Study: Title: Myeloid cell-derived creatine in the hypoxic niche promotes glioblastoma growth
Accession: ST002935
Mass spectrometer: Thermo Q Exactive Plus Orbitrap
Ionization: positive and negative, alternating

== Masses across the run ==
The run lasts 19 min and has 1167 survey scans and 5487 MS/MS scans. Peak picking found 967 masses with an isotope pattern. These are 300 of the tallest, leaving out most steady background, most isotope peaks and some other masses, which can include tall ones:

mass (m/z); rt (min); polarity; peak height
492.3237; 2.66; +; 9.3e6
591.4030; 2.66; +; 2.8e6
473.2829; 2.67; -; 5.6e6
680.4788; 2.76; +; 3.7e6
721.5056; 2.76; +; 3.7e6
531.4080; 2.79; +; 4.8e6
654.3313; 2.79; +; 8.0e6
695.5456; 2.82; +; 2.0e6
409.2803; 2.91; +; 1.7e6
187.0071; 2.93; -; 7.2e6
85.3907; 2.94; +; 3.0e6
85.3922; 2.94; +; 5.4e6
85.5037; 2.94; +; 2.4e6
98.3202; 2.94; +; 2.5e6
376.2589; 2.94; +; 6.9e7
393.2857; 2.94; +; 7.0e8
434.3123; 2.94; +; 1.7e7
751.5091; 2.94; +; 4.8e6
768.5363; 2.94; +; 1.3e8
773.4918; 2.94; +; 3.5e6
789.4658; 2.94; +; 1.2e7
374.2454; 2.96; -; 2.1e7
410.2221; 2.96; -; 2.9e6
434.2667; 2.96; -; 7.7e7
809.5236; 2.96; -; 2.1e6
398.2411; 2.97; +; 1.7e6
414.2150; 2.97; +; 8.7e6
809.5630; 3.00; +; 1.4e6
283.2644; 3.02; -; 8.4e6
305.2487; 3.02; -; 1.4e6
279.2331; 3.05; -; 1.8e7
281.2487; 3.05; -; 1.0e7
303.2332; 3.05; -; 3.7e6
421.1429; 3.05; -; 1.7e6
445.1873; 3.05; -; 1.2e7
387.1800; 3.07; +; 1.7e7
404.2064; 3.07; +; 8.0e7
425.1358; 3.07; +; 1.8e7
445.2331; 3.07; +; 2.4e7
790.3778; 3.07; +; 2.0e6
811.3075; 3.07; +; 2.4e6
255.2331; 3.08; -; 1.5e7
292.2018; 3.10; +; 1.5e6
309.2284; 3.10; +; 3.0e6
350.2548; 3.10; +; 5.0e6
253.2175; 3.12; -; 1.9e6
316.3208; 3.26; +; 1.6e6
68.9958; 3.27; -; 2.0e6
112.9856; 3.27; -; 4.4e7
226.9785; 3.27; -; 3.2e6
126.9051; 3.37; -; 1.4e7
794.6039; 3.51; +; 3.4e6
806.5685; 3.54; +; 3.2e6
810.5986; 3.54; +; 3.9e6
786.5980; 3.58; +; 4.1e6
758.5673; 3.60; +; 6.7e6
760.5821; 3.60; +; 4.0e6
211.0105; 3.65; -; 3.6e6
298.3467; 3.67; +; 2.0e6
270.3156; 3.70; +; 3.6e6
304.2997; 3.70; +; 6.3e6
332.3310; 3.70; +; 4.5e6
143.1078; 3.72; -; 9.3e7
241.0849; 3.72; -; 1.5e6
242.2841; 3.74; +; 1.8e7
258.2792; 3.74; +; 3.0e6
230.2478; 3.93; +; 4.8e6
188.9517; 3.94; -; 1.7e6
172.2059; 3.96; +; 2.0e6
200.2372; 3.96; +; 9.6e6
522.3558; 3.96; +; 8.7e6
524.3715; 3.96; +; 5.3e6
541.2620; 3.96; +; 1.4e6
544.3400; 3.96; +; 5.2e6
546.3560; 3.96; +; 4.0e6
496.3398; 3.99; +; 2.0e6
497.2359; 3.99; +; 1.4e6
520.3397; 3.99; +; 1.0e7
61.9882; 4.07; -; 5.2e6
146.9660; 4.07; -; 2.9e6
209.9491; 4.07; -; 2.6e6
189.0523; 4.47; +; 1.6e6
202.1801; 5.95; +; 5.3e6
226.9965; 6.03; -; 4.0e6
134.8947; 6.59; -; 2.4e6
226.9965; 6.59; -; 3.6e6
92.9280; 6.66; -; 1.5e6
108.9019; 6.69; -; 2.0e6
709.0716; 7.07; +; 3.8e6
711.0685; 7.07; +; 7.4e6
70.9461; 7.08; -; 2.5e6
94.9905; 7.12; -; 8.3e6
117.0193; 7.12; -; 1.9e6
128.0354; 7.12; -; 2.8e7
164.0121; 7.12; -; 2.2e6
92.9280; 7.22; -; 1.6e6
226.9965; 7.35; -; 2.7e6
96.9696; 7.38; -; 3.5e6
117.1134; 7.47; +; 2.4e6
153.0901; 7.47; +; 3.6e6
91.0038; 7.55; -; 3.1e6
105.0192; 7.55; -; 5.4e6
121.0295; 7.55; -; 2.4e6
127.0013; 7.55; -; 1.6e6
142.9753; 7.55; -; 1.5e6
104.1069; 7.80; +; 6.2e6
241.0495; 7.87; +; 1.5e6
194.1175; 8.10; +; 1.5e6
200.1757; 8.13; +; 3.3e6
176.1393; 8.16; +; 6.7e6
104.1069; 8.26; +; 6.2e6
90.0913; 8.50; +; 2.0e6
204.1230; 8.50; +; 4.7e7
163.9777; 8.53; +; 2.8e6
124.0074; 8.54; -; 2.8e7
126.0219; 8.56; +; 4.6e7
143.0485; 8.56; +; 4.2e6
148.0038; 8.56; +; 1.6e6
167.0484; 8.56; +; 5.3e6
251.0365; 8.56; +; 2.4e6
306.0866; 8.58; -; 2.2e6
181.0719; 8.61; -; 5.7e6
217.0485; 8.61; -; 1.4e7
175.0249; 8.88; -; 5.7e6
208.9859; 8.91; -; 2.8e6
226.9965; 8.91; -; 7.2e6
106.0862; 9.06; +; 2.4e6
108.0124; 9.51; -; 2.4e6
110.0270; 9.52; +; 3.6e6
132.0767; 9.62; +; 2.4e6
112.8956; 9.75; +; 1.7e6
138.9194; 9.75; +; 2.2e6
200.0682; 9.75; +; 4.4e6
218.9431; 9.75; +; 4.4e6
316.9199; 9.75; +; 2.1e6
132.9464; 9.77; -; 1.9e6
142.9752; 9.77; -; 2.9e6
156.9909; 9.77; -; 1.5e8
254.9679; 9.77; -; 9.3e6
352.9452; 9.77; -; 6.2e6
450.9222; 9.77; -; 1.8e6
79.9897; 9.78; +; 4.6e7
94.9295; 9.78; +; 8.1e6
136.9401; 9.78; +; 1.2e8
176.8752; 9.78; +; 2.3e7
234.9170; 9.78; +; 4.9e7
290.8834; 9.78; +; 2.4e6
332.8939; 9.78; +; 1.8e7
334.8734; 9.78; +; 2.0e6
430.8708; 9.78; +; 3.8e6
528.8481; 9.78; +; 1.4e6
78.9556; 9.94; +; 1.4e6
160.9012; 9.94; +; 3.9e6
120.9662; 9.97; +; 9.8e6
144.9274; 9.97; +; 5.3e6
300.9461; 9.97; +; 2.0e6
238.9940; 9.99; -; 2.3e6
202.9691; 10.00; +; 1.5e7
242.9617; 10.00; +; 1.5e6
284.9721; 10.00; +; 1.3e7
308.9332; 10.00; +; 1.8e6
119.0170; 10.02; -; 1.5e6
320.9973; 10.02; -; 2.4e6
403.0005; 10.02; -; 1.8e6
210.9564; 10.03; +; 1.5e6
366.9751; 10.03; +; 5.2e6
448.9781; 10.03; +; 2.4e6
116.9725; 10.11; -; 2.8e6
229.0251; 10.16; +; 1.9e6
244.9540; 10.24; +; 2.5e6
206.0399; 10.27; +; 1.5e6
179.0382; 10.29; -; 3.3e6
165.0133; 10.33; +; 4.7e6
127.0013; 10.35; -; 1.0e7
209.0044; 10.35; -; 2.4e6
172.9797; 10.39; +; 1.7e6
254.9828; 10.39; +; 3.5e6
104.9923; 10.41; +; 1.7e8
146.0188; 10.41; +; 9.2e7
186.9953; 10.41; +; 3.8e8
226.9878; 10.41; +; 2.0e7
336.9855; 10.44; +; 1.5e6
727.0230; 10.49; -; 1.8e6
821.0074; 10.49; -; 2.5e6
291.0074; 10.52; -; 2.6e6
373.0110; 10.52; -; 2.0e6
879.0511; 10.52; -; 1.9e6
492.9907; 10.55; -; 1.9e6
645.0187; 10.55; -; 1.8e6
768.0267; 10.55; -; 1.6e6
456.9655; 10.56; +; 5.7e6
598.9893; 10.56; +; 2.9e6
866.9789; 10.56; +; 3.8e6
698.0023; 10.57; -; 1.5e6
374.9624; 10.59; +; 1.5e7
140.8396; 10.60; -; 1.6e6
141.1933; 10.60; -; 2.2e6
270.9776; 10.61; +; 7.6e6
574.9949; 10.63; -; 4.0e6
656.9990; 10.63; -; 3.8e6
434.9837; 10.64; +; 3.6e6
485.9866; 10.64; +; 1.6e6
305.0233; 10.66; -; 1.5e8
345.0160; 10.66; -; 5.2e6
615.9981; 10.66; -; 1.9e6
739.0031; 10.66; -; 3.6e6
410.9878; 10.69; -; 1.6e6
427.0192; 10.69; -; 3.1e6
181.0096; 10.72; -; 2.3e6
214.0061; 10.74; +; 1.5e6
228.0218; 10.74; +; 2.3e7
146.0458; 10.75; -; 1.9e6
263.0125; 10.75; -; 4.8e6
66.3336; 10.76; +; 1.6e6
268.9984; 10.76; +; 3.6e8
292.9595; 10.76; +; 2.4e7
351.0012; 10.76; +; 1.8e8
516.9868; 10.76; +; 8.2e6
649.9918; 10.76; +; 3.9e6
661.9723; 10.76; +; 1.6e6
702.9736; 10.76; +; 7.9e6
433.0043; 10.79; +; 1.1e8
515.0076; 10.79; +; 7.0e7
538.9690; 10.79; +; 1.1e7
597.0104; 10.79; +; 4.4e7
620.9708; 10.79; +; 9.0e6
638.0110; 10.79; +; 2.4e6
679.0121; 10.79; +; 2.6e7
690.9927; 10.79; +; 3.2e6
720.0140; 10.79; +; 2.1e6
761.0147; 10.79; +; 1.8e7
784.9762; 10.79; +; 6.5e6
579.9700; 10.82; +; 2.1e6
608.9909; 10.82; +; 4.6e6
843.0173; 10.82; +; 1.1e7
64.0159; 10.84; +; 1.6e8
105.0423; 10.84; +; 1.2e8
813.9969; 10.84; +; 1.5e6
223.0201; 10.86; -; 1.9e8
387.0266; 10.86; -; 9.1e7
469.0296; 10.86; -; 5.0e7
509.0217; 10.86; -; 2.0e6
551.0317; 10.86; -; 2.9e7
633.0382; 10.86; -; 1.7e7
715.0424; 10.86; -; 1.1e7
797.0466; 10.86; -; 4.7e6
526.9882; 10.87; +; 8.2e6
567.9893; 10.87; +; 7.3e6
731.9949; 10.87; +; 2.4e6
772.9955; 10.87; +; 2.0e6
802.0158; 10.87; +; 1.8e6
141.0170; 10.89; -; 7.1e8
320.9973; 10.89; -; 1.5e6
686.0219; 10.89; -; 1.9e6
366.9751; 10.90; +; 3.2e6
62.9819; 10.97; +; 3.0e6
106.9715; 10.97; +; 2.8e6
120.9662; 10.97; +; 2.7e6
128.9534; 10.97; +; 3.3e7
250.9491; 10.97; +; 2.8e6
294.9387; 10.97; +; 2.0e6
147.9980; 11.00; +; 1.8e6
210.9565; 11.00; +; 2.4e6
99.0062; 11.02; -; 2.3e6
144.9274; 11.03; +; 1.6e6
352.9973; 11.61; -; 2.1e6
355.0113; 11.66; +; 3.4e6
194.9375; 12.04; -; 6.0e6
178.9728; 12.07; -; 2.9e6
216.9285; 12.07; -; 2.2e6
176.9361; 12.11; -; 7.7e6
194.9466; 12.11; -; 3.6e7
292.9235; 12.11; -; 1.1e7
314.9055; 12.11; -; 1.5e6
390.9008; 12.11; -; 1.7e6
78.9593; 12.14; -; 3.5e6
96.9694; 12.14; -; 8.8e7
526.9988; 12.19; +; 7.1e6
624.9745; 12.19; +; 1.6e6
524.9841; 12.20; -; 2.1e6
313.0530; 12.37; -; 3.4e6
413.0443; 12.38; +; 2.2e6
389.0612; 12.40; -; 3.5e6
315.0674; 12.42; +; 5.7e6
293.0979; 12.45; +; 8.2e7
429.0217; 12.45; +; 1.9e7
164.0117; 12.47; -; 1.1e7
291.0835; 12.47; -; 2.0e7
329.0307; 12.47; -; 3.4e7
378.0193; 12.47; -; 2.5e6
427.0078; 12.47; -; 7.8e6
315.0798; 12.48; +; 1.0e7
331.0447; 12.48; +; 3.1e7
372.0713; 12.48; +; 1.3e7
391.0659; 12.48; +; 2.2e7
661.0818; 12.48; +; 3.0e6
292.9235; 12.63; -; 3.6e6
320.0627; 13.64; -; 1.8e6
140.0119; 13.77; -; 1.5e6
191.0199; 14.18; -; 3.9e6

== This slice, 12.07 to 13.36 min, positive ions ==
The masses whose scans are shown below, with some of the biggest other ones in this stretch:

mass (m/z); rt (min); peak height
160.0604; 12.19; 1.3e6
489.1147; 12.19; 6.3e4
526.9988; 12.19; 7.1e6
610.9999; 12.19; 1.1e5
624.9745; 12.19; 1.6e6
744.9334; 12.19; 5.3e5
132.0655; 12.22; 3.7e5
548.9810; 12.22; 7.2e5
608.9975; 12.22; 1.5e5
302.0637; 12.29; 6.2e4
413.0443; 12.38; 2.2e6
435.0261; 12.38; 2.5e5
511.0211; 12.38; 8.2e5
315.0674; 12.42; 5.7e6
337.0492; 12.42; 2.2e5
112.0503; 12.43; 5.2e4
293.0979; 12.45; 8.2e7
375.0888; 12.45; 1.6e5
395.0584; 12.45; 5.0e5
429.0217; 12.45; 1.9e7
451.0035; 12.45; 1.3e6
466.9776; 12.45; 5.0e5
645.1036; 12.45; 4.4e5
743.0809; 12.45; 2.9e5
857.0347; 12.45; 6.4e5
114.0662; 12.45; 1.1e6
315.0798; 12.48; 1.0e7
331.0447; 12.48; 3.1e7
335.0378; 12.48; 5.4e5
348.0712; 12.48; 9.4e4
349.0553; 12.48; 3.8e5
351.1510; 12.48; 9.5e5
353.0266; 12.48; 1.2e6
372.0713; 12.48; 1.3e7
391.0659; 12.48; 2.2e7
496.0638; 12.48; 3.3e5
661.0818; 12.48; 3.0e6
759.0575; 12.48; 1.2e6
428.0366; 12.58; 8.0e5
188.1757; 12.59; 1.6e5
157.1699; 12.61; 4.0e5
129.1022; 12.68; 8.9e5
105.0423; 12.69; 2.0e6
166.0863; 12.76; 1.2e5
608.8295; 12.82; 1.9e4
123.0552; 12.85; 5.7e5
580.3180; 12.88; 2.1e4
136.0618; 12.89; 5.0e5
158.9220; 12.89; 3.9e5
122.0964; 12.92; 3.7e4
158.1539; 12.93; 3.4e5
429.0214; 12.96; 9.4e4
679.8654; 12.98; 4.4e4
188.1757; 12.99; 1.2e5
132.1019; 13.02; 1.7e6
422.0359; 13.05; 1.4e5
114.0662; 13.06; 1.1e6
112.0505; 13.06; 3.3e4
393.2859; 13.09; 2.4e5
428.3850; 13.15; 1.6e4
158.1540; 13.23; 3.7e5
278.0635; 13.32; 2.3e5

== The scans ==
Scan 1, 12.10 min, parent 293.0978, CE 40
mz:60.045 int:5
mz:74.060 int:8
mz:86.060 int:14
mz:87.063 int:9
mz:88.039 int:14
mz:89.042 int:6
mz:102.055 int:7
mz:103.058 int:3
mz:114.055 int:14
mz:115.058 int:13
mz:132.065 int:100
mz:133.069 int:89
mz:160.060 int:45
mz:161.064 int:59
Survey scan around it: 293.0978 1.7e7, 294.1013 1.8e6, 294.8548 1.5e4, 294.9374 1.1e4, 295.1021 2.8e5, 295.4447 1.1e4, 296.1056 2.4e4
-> [M+H]+ of C10H16N2O8, probably EDTA, O=C(O)CN(CCN(CC(=O)O)CC(=O)O)CC(=O)O. Estimated probability 0.90. Class: Carboxylic acids and derivatives.
Annotated peaks: m/z 160.060 C6H10NO4+ (C4H7NO4 lost); m/z 132.065 C5H10NO3+ (C5H7NO5 lost); m/z 114.055 C5H8NO2+ (C5H9NO6 lost); m/z 102.055 C4H8NO2+ (C6H9NO6 lost); m/z 88.039 C3H6NO2+; m/z 86.060 C4H8NO+; m/z 74.060 C3H8NO+; m/z 60.045 C2H6NO+
Possible structures for C10H16N2O8 [M+H]+ (probability): 0.90 EDTA, O=C(O)CN(CCN(CC(=O)O)CC(=O)O)CC(=O)O; 0.10 none of these

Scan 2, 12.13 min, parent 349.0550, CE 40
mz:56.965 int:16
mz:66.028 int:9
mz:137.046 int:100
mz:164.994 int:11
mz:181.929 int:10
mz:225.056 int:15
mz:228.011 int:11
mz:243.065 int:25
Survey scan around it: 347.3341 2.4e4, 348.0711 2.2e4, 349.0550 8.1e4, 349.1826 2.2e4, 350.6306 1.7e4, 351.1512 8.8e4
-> Tentatively Inosine-5'-monophosphate, O=c1nc[nH]c2c1ncn2C1OC(COP(=O)(O)O)C(O)C1O (C10H13N4O8P, [M+H]+). Estimated probability 0.62. Class: Purine nucleotides. A better scan would help confirm this.
Annotated peaks: m/z 243.065 C8H12N4O3P+ (C2H2O5 lost); m/z 137.046 C5H5N4O+
Possible structures for C10H13N4O8P [M+H]+ (probability): 0.62 Inosine-5'-monophosphate, O=c1nc[nH]c2c1ncn2C1OC(COP(=O)(O)O)C(O)C1O; 0.38 none of these

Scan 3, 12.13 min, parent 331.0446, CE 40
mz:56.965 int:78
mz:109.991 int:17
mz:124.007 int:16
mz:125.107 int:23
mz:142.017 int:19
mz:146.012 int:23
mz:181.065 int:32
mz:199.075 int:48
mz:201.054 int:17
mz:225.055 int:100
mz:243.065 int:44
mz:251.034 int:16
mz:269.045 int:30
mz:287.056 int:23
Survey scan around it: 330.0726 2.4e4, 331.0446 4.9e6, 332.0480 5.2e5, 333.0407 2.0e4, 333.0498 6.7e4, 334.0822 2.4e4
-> Losses from the precursor: CO2 to 287.056. Low-mass fragments fit 125.107 C7H13N2+. No confident formula. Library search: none.

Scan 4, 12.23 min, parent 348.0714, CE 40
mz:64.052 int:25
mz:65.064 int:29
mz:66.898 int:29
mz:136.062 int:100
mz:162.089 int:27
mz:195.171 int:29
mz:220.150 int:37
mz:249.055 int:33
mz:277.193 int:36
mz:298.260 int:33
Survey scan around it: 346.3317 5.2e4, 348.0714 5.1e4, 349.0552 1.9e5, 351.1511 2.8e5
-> Tentative composition C10H15N5O7P+. A better scan would help confirm this. Some main peaks are unassigned, so the spectrum may be mixed.

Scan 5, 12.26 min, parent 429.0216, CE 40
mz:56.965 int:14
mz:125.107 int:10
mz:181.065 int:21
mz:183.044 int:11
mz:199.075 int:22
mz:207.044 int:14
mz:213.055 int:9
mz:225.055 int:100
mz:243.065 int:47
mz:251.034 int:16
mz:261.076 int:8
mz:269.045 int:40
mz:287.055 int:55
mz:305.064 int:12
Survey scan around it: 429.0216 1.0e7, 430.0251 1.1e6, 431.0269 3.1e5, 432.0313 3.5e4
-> Likely calcium adduct ion: CaC14H15NO12+. Estimated probability 0.57.

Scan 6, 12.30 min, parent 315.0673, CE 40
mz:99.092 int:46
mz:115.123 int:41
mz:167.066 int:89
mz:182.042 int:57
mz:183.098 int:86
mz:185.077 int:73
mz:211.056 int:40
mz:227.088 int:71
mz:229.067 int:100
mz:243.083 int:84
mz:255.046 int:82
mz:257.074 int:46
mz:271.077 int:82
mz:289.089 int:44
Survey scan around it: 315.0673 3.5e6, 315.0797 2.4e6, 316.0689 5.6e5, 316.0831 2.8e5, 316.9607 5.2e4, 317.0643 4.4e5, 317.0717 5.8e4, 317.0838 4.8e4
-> Losses from the precursor: CO2 to 271.077, C2H4O2 to 255.046, C3H2O3 to 229.067. Low-mass fragments fit 99.092 C5H11N2+. No confident formula. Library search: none.

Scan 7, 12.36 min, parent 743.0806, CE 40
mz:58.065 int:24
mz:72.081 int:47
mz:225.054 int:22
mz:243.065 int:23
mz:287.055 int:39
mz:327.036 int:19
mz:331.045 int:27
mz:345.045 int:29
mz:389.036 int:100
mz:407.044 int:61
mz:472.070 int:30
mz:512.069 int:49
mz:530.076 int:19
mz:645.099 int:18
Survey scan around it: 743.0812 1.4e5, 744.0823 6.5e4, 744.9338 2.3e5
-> Low-mass fragments fit 72.081 C4H10N+, 58.065 C3H8N+. No confident formula. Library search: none.

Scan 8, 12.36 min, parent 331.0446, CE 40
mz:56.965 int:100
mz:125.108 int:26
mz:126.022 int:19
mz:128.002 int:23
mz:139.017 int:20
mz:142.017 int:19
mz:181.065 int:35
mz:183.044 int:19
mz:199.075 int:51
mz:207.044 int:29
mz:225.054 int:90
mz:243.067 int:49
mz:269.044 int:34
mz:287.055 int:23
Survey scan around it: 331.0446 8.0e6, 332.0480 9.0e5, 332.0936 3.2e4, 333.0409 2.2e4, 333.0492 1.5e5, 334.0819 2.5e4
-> Losses from the precursor: CO2 to 287.055. Low-mass fragments fit 125.108 C7H13N2+. No confident formula. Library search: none.

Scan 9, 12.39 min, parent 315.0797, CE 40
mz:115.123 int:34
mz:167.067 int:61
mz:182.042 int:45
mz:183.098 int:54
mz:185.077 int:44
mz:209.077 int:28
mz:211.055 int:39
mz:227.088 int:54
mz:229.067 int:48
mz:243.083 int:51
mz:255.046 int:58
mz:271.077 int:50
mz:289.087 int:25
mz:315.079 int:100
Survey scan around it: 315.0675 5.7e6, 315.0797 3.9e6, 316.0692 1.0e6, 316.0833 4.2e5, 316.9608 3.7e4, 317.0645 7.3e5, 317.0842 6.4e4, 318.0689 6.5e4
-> This mass peaks at the same time as that of scan 1, and together they fit one molecule, C10H16N2O8, as [M+H]+ there and [M+Na]+ here. [M+Na]+ of C10H16N2O8, probably EDTA, O=C(O)CN(CCN(CC(=O)O)CC(=O)O)CC(=O)O. Estimated probability 0.75. Class: Carboxylic acids and derivatives. The spectrum may be mixed.
Annotated peaks: m/z 315.079 precursor; m/z 243.083 C6H15N2O8+ (C4HNa lost); m/z 229.067 C5H13N2O8+ (C5H3Na lost); m/z 227.088 C6H15N2O7+ (C4HNaO lost); m/z 211.055 C5H11N2O7+ (C5H5NaO lost); m/z 209.077 C6H13N2O6+ (C4H3NaO2 lost); m/z 185.077 C4H13N2O6+ (C6H3NaO2 lost); m/z 182.042 C6H9NNaO4+ (C4H7NO4 lost); m/z 167.067 C4H11N2O5+ (C6H5NaO3 lost); m/z 115.123 C6H15N2+ (C4HNaO8 lost)
Possible structures for C10H16N2O8 [M+Na]+ (probability): 0.75 EDTA, O=C(O)CN(CCN(CC(=O)O)CC(=O)O)CC(=O)O; 0.03 CC(=O)ON(CCN(CC(=O)O)CC(=O)O)CC(=O)O; 0.22 none of these

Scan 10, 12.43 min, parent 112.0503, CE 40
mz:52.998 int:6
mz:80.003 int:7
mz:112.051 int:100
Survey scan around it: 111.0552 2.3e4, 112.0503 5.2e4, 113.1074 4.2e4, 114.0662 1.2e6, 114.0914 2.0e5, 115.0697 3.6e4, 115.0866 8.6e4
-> The ion is C4H6N3O+. A better scan would help confirm this.

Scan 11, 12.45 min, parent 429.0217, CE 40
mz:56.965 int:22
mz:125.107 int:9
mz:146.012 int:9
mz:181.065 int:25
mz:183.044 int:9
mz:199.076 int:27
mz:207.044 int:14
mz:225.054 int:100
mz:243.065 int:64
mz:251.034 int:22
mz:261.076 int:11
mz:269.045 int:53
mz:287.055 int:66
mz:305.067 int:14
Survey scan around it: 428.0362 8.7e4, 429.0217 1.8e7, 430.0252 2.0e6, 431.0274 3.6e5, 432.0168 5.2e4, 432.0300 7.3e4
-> Likely calcium adduct ion: CaC14H15NO12+. Estimated probability 0.57.

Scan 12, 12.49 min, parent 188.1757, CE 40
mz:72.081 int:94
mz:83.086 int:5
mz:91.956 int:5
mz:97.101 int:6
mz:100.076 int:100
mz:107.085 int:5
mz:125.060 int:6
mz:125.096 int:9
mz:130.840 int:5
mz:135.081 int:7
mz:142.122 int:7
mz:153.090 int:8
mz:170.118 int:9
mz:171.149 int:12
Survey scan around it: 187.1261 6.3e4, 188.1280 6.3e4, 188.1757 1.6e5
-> Tentatively N1-Acetylspermidine, CC(=O)NCCCNCCCCN or a related isomer (C9H21N3O, [M+H]+). Estimated probability 0.69. Class: Carboximidic acids and derivatives.
Annotated peaks: m/z 171.149 C9H19N2O+ (NH3 lost); m/z 142.122 C8H16NO+ (CH6N2 lost); m/z 100.076 C5H10NO+ (C4H12N2 lost); m/z 97.101 C7H13+ (C2H9N3O lost); m/z 83.086 C6H11+ (C3H11N3O lost); m/z 72.081 C4H10N+ (C5H12N2O lost)
Possible structures for C9H21N3O [M+H]+ (probability): 0.34 N1-Acetylspermidine, CC(=O)NCCCNCCCCN; 0.66 none of these

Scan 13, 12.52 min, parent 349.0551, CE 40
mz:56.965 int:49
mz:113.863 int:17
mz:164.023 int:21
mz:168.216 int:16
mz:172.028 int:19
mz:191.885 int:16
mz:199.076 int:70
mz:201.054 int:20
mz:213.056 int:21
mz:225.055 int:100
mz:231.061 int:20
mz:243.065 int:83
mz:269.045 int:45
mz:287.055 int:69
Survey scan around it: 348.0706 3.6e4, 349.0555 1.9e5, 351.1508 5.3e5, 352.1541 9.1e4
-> No confident formula. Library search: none.

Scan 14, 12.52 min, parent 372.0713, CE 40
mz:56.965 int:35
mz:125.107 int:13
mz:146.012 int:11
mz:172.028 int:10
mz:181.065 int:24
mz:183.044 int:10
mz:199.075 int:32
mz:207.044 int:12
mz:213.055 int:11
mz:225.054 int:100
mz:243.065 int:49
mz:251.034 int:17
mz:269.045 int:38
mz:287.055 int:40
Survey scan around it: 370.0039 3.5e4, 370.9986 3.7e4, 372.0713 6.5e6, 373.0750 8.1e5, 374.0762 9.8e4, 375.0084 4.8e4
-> Likely calcium adduct ion: CaC12H18N3O8+. Estimated probability 0.75.

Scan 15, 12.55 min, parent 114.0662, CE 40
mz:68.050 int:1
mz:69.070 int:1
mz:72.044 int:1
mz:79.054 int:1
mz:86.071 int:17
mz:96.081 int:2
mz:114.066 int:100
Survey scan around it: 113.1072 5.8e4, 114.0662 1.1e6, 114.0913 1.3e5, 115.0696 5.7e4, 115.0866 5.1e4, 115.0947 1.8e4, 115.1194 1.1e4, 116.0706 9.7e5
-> Tentatively Creatinine, CN1CC(=O)NC1=N or a related isomer (C4H7N3O, [M+H]+). Estimated probability 0.53. Class: Carboxylic acids and derivatives.
Annotated peaks: m/z 114.066 precursor; m/z 86.071 C3H8N3+ (CO lost); m/z 72.044 C3H6NO+ (CH2N2 lost)
Possible structures (probability): 0.37 Creatinine, CN1CC(=O)NC1=N as [M+H]+; 0.07 Creatine, CN(CC(=O)O)C(=N)N as [M+H-H2O]+; 0.56 none of these

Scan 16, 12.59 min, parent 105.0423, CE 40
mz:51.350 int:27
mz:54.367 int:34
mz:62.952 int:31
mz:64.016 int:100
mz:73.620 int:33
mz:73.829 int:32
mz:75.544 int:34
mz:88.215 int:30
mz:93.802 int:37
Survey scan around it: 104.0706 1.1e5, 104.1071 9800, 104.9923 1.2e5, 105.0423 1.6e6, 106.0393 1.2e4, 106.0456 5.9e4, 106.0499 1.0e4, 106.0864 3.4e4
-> Tentative composition C4H6N2Na+. A better scan would help confirm this. Some main peaks are unassigned, so the spectrum may be mixed.

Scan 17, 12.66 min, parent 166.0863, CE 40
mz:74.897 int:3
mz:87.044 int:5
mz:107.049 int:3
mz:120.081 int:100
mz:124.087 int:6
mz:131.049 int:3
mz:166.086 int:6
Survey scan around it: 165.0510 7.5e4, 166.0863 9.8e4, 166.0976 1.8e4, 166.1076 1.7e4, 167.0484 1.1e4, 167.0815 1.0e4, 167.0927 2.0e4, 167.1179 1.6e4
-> Tentatively Phenylalanine, NC(Cc1ccccc1)C(=O)O or a related isomer (C9H11NO2, [M+H]+). Estimated probability 0.58. Class: Carboxylic acids and derivatives.
Annotated peaks: m/z 166.086 precursor; m/z 120.081 C8H10N+ (CH2O2 lost); m/z 87.044 C4H7O2+ (C5H5N lost)
Possible structures for C9H11NO2 [M+H]+ (probability): 0.46 Phenylalanine, NC(Cc1ccccc1)C(=O)O; 0.54 none of these

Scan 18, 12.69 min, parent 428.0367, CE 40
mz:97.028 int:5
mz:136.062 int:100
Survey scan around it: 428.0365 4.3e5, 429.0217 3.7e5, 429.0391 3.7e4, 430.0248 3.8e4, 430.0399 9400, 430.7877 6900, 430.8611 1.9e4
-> Tentatively Adenosine 5'-diphosphate, Nc1ncnc2c1ncn2C1OC(COP(=O)(O)OP(=O)(O)O)C(O)C1O (C10H15N5O10P2, [M+H]+). Estimated probability 0.64. Class: Purine nucleotides.
Annotated peaks: m/z 136.062 C5H6N5+; m/z 97.028 C5H5O2+
Possible structures for C10H15N5O10P2 [M+H]+ (probability): 0.64 Adenosine 5'-diphosphate, Nc1ncnc2c1ncn2C1OC(COP(=O)(O)OP(=O)(O)O)C(O)C1O; 0.05 Adenosine 3',5'-diphosphate, Nc1ncnc2c1ncn2C1OC(COP(=O)(O)O)C(OP(=O)(O)O)C1O; 0.31 none of these

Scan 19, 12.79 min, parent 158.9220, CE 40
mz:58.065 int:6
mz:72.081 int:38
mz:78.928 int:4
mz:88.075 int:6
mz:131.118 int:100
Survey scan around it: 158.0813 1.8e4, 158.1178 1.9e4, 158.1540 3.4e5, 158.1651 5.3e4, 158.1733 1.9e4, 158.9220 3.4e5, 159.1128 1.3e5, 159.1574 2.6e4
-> No confident formula. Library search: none.

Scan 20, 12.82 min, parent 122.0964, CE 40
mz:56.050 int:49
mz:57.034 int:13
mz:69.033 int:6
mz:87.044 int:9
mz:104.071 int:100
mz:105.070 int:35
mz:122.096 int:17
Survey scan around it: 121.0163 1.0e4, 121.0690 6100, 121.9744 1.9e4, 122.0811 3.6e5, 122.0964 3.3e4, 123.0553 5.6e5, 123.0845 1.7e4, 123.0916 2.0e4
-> The ion is C8H12N+. The spectrum may be mixed.

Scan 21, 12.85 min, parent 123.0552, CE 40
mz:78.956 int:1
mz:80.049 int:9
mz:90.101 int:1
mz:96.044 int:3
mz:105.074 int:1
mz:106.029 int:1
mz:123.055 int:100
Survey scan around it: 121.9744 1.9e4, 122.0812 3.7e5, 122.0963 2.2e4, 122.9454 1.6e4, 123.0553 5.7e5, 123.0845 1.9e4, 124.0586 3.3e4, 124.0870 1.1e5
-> [M+H]+ of C6H6N2O; probably Nicotinamide, NC(=O)c1cccnc1 or a near isomer. Estimated probability 0.74. Class: Pyridines and derivatives.
Annotated peaks: m/z 123.055 precursor; m/z 106.029 C6H4NO+ (NH3 lost); m/z 96.044 C5H6NO+ (HCN lost); m/z 80.049 C5H6N+ (HNCO lost)
Possible structures for C6H6N2O [M+H]+ (probability): 0.46 Nicotinamide, NC(=O)c1cccnc1; 0.54 none of these

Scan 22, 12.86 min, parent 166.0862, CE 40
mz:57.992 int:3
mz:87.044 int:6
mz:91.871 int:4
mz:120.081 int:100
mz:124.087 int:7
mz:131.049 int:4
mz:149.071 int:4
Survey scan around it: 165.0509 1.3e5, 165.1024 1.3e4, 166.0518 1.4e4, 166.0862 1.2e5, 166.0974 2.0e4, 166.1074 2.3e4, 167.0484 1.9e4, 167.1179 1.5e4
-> Tentatively Phenylalanine, NC(Cc1ccccc1)C(=O)O or a related isomer (C9H11NO2, [M+H]+). Estimated probability 0.58. Class: Carboxylic acids and derivatives.
Annotated peaks: m/z 120.081 C8H10N+ (CH2O2 lost); m/z 87.044 C4H7O2+ (C5H5N lost)
Possible structures for C9H11NO2 [M+H]+ (probability): 0.46 Phenylalanine, NC(Cc1ccccc1)C(=O)O; 0.54 none of these

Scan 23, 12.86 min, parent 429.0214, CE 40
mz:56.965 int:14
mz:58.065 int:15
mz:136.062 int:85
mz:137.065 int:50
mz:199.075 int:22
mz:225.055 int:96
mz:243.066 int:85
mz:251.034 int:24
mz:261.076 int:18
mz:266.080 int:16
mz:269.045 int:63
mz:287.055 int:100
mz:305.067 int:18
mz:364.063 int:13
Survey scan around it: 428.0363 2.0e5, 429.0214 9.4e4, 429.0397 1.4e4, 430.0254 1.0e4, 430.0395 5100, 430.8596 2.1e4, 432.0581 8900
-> Low-mass fragments fit 136.062 C5H6N5+, 58.065 C3H8N+. Commonly read as 136.062 (protonated adenine), though other structures fit. No confident formula. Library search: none.

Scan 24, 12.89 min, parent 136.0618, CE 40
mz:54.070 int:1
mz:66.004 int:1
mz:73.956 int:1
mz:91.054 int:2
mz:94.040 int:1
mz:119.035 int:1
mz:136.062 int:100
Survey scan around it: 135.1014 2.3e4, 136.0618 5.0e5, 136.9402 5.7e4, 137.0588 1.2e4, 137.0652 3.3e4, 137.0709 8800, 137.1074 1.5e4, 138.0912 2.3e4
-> Tentative composition C5H6N5+. May be an in-source fragment.

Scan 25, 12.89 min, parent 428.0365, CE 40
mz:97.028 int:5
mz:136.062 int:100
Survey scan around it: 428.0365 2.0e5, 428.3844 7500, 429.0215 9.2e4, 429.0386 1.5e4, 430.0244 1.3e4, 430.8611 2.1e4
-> [M+H]+ of C10H15N5O10P2; probably Adenosine 5'-diphosphate, Nc1ncnc2c1ncn2C1OC(COP(=O)(O)OP(=O)(O)O)C(O)C1O or a near isomer. Estimated probability 0.81. Class: Purine nucleotides.
Annotated peaks: m/z 136.062 C5H6N5+; m/z 97.028 C5H5O2+
Possible structures for C10H15N5O10P2 [M+H]+ (probability): 0.46 Adenosine 5'-diphosphate, Nc1ncnc2c1ncn2C1OC(COP(=O)(O)OP(=O)(O)O)C(O)C1O; 0.06 Adenosine 3',5'-diphosphate, Nc1ncnc2c1ncn2C1OC(COP(=O)(O)O)C(OP(=O)(O)O)C1O; 0.48 none of these

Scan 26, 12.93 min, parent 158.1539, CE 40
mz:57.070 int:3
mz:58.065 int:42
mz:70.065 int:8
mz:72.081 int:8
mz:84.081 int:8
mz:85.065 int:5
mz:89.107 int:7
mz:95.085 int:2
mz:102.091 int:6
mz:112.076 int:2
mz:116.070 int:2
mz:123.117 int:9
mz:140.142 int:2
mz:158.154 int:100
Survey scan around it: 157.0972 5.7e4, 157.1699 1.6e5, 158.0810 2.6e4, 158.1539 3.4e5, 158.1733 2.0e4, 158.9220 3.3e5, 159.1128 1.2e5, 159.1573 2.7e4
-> Ion C9H20NO+, likely [M+H]+ of C9H19NO; structure open. Estimated probability 0.74.
Annotated peaks: m/z 158.154 precursor; m/z 140.142 C9H18N+ (H2O lost); m/z 123.117 C9H15+ (H2O + NH3 lost); m/z 102.091 C5H12NO+ (C4H8 lost); m/z 95.085 C7H11+; m/z 85.065 C5H9O+ (C4H11N lost); m/z 84.081 C5H10N+ (C4H10O lost); m/z 72.081 C4H10N+ (C5H10O lost); m/z 70.065 C4H8N+ (C5H12O lost); m/z 58.065 C3H8N+ (C6H12O lost); m/z 57.070 C4H9+ (C5H11NO lost)
Possible structures for C9H19NO [M+H]+ (probability): 0.44 2,2,6,6-Tetramethyl-4-piperidinol, CC1(C)CC(O)CC(C)(C)N1; 0.56 none of these

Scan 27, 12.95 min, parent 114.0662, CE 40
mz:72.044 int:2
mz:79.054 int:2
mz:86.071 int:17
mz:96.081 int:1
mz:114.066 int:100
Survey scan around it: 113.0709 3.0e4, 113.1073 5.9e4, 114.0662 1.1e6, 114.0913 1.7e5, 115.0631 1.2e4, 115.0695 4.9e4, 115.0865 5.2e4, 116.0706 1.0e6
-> Ion C4H8N3O+, likely [M+H]+ of C4H7N3O; structure open. Estimated probability 0.89.
Annotated peaks: m/z 114.066 precursor; m/z 86.071 C3H8N3+ (CO lost); m/z 72.044 C3H6NO+ (CH2N2 lost)
Possible structures for C4H7N3O [M+H]+ (probability): 0.14 Creatinine, Cn1cc(O)nc1N; 0.86 none of these

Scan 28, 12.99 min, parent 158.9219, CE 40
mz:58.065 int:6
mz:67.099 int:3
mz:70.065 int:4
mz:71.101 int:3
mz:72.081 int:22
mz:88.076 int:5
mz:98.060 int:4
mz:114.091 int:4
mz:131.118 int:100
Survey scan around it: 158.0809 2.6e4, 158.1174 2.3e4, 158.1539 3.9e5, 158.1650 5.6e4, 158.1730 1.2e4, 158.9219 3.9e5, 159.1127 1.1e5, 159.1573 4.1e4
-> No confident formula. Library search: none.

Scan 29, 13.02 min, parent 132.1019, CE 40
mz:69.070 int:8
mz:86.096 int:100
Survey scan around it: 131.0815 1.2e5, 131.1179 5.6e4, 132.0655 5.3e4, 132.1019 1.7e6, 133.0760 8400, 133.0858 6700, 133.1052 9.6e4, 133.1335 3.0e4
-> Tentatively Isoleucine, CCC(C)C(N)C(=O)O or a related isomer (C6H13NO2, [M+H]+). Estimated probability 0.53. Class: Carboxylic acids and derivatives.
Annotated peaks: m/z 86.096 C5H12N+ (CH2O2 lost); m/z 69.070 C5H9+ (CH5NO2 lost)

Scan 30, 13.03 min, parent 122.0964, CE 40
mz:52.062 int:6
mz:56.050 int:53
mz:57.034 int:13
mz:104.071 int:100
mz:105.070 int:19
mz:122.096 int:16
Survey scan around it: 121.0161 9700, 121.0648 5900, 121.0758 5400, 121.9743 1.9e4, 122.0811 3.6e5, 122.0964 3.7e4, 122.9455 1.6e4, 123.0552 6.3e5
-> The ion is C8H12N+. The spectrum may be mixed.

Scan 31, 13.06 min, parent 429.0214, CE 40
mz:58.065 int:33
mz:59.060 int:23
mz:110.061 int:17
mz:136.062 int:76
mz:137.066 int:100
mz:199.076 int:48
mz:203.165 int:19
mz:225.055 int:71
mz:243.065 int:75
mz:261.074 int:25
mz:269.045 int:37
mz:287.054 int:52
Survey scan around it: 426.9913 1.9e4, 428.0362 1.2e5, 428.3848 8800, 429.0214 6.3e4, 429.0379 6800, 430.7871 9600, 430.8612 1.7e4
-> Low-mass fragments fit 136.062 C5H6N5+, 59.060 C2H7N2+, 58.065 C3H8N+. Commonly read as 136.062 (protonated adenine), though other structures fit. No confident formula. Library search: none.

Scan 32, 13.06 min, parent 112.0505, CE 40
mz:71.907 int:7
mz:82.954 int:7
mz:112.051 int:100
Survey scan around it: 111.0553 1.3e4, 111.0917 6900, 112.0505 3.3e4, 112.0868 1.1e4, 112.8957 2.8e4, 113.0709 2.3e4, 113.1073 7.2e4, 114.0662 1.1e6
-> The ion is C4H6N3O+. A better scan would help confirm this.

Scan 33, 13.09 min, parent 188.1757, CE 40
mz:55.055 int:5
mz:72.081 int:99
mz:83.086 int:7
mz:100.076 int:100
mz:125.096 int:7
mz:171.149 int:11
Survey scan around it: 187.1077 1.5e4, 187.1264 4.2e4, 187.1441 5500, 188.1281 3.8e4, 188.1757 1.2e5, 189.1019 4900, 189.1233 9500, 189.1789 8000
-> [M+H]+ of C9H21N3O; probably N1-Acetylspermidine, CC(=O)NCCCNCCCCN or a near isomer. Estimated probability 0.71. Class: Carboximidic acids and derivatives.
Annotated peaks: m/z 171.149 C9H19N2O+ (NH3 lost); m/z 100.076 C5H10NO+ (C4H12N2 lost); m/z 83.086 C6H11+ (C3H11N3O lost); m/z 72.081 C4H10N+ (C5H12N2O lost); m/z 55.055 C4H7+ (C5H15N3O lost)
Possible structures for C9H21N3O [M+H]+ (probability): 0.35 N1-Acetylspermidine, CC(=O)NCCCNCCCCN; 0.65 none of these

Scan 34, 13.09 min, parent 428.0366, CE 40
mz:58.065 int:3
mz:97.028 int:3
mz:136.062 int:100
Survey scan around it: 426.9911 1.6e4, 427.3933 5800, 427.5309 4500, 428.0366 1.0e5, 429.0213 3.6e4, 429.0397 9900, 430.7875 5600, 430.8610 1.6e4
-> [M+H]+ of C10H15N5O10P2; probably Adenosine 5'-diphosphate, Nc1ncnc2c1ncn2C1OC(COP(=O)(O)OP(=O)(O)O)C(O)C1O or a near isomer. Estimated probability 0.78.
Annotated peaks: m/z 136.062 C5H6N5+
Possible structures for C10H15N5O10P2 [M+H]+ (probability): 0.16 Adenosine 5'-diphosphate, Nc1ncnc2c1ncn2C1OC(COP(=O)(O)OP(=O)(O)O)C(O)C1O; 0.06 Adenosine 3',5'-diphosphate, Nc1ncnc2c1ncn2C1OC(COP(=O)(O)O)C(OP(=O)(O)O)C1O; 0.05 adenosine-2'-5'-diphosphate, Nc1ncnc2c1ncn2C1OC(COP(=O)(O)O)C(O)C1OP(=O)(O)O; 0.73 none of these

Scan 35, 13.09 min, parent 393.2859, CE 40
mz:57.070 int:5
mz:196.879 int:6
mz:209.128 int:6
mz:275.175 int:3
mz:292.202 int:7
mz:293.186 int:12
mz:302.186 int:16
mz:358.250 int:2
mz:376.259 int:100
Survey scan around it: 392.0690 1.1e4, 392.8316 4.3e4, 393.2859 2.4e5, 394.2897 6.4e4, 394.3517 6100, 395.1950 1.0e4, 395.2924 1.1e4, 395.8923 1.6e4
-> Tentatively CC(C)(C)C(=O)Nc1cc(NC(=O)C(C)(C)C)cc(NC(=O)C(C)(C)C)c1 (C21H33N3O3, [M+NH4]+). Estimated probability 0.65. Class: Benzene and substituted derivatives.
Annotated peaks: m/z 376.259 C21H34N3O3+ (NH3 lost); m/z 293.186 C16H25N2O3+ (C5H12N2 lost); m/z 292.202 C16H26N3O2+ (C5H11NO lost); m/z 209.128 C11H17N2O2+ (C10H20N2O lost); m/z 57.070 C4H9+
Possible structures for C21H33N3O3 [M+NH4]+ (probability): 0.65 CC(C)(C)C(=O)Nc1cc(NC(=O)C(C)(C)C)cc(NC(=O)C(C)(C)C)c1; 0.05 N-[3,5-bis(2-methylbutanoylamino)phenyl]-2-methylbutanamide, CCC(C)C(=O)Nc1cc(NC(=O)C(C)CC)cc(NC(=O)C(C)CC)c1; 0.30 none of these

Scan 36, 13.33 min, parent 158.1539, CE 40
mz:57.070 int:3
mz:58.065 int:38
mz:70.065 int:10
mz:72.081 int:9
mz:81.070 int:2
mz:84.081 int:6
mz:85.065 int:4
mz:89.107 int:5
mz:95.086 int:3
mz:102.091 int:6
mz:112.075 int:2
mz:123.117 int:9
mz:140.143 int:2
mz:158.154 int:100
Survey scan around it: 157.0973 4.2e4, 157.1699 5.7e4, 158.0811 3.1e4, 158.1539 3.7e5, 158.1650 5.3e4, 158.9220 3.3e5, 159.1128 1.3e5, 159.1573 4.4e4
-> Ion C9H20NO+, likely [M+H]+ of C9H19NO; structure open. Estimated probability 0.74.
Annotated peaks: m/z 158.154 precursor; m/z 140.143 C9H18N+ (H2O lost); m/z 123.117 C9H15+ (H2O + NH3 lost); m/z 102.091 C5H12NO+ (C4H8 lost); m/z 95.086 C7H11+; m/z 85.065 C5H9O+ (C4H11N lost); m/z 84.081 C5H10N+ (C4H10O lost); m/z 81.070 C6H9+; m/z 72.081 C4H10N+ (C5H10O lost); m/z 70.065 C4H8N+ (C5H12O lost); m/z 58.065 C3H8N+ (C6H12O lost); m/z 57.070 C4H9+ (C5H11NO lost)
Possible structures for C9H19NO [M+H]+ (probability): 0.44 2,2,6,6-Tetramethyl-4-piperidinol, CC1(C)CC(O)CC(C)(C)N1; 0.56 none of these

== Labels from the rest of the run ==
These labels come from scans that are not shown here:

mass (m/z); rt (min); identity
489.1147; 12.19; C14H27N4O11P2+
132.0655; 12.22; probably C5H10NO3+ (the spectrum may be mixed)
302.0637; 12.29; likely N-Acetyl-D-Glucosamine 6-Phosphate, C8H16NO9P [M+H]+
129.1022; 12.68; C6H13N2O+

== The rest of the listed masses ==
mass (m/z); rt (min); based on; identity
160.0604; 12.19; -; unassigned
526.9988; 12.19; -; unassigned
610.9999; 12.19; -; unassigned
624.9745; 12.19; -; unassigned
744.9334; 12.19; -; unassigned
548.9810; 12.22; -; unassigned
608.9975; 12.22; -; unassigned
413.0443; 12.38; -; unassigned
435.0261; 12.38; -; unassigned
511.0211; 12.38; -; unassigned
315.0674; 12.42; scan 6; unassigned
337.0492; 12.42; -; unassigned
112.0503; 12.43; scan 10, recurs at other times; probably C4H6N3O+ (perhaps background, or a peak's tail)
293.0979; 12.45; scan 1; likely EDTA, C10H16N2O8 [M+H]+, usually a lab contaminant
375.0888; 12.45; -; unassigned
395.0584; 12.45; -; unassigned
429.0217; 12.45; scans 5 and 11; probably a calcium adduct ion
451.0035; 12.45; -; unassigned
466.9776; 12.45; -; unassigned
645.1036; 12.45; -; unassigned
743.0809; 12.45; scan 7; unassigned
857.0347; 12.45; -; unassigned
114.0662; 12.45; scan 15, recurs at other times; tentatively Creatinine or an isomer, C4H7N3O [M+H]+ (perhaps background, or a peak's tail)
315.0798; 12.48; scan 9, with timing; probably [M+Na]+ of the molecule that gives 293.0979 (likely EDTA), usually a lab contaminant
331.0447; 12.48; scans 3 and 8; unassigned
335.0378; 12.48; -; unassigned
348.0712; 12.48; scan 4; tentatively C10H15N5O7P+ (the spectrum may be mixed)
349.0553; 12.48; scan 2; tentatively Inosine-5'-monophosphate, C10H13N4O8P [M+H]+
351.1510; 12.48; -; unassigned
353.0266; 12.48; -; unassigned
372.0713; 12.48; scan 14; probably a calcium adduct ion
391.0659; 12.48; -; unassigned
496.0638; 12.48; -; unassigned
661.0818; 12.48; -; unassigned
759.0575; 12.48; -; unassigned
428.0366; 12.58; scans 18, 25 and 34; likely Adenosine 5'-diphosphate or an isomer, C10H15N5O10P2 [M+H]+
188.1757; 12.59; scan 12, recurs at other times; tentatively N1-Acetylspermidine or an isomer, C9H21N3O [M+H]+ (perhaps background, or a peak's tail)
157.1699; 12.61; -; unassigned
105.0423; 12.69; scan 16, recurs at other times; tentatively C4H6N2Na+ (the spectrum may be mixed) (perhaps background, or a peak's tail)
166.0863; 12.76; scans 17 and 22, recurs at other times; tentatively Phenylalanine or an isomer, C9H11NO2 [M+H]+ (perhaps background, or a peak's tail)
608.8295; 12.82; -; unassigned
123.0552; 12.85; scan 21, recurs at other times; likely Nicotinamide or an isomer, C6H6N2O [M+H]+ (perhaps background, or a peak's tail)
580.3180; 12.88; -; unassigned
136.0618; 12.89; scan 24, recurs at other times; tentatively C5H6N5+ (perhaps background, or a peak's tail)
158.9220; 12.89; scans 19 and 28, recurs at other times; unassigned (perhaps background, or a peak's tail)
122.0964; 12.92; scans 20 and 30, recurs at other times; probably C8H12N+ (the spectrum may be mixed) (perhaps background, or a peak's tail)
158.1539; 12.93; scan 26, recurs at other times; probably C9H19NO [M+H]+ (perhaps background, or a peak's tail)
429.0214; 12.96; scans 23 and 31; unassigned
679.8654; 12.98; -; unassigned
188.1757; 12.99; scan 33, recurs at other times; likely N1-Acetylspermidine or an isomer, C9H21N3O [M+H]+ (perhaps background, or a peak's tail)
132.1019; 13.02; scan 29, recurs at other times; tentatively Isoleucine or an isomer, C6H13NO2 [M+H]+ (perhaps background, or a peak's tail)
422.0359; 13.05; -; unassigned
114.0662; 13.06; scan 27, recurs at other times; probably C4H7N3O [M+H]+ (perhaps background, or a peak's tail)
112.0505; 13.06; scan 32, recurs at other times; probably C4H6N3O+ (perhaps background, or a peak's tail)
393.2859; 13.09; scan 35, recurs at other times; tentatively CC(C)(C)C(=O)Nc1cc(NC(=O)C(C)(C)C)cc(NC(=O)C(C)(C)C)c1, C21H33N3O3 [M+NH4]+, usually a lab contaminant (perhaps background, or a peak's tail)
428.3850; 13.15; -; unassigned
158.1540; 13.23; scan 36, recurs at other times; probably C9H19NO [M+H]+ (perhaps background, or a peak's tail)
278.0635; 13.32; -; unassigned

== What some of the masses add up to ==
- At 12.45 min, 2 masses probably come from one molecule, likely EDTA (C10H16N2O8), usually a lab contaminant: 293.0979 [M+H]+ and 315.0798 [M+Na]+.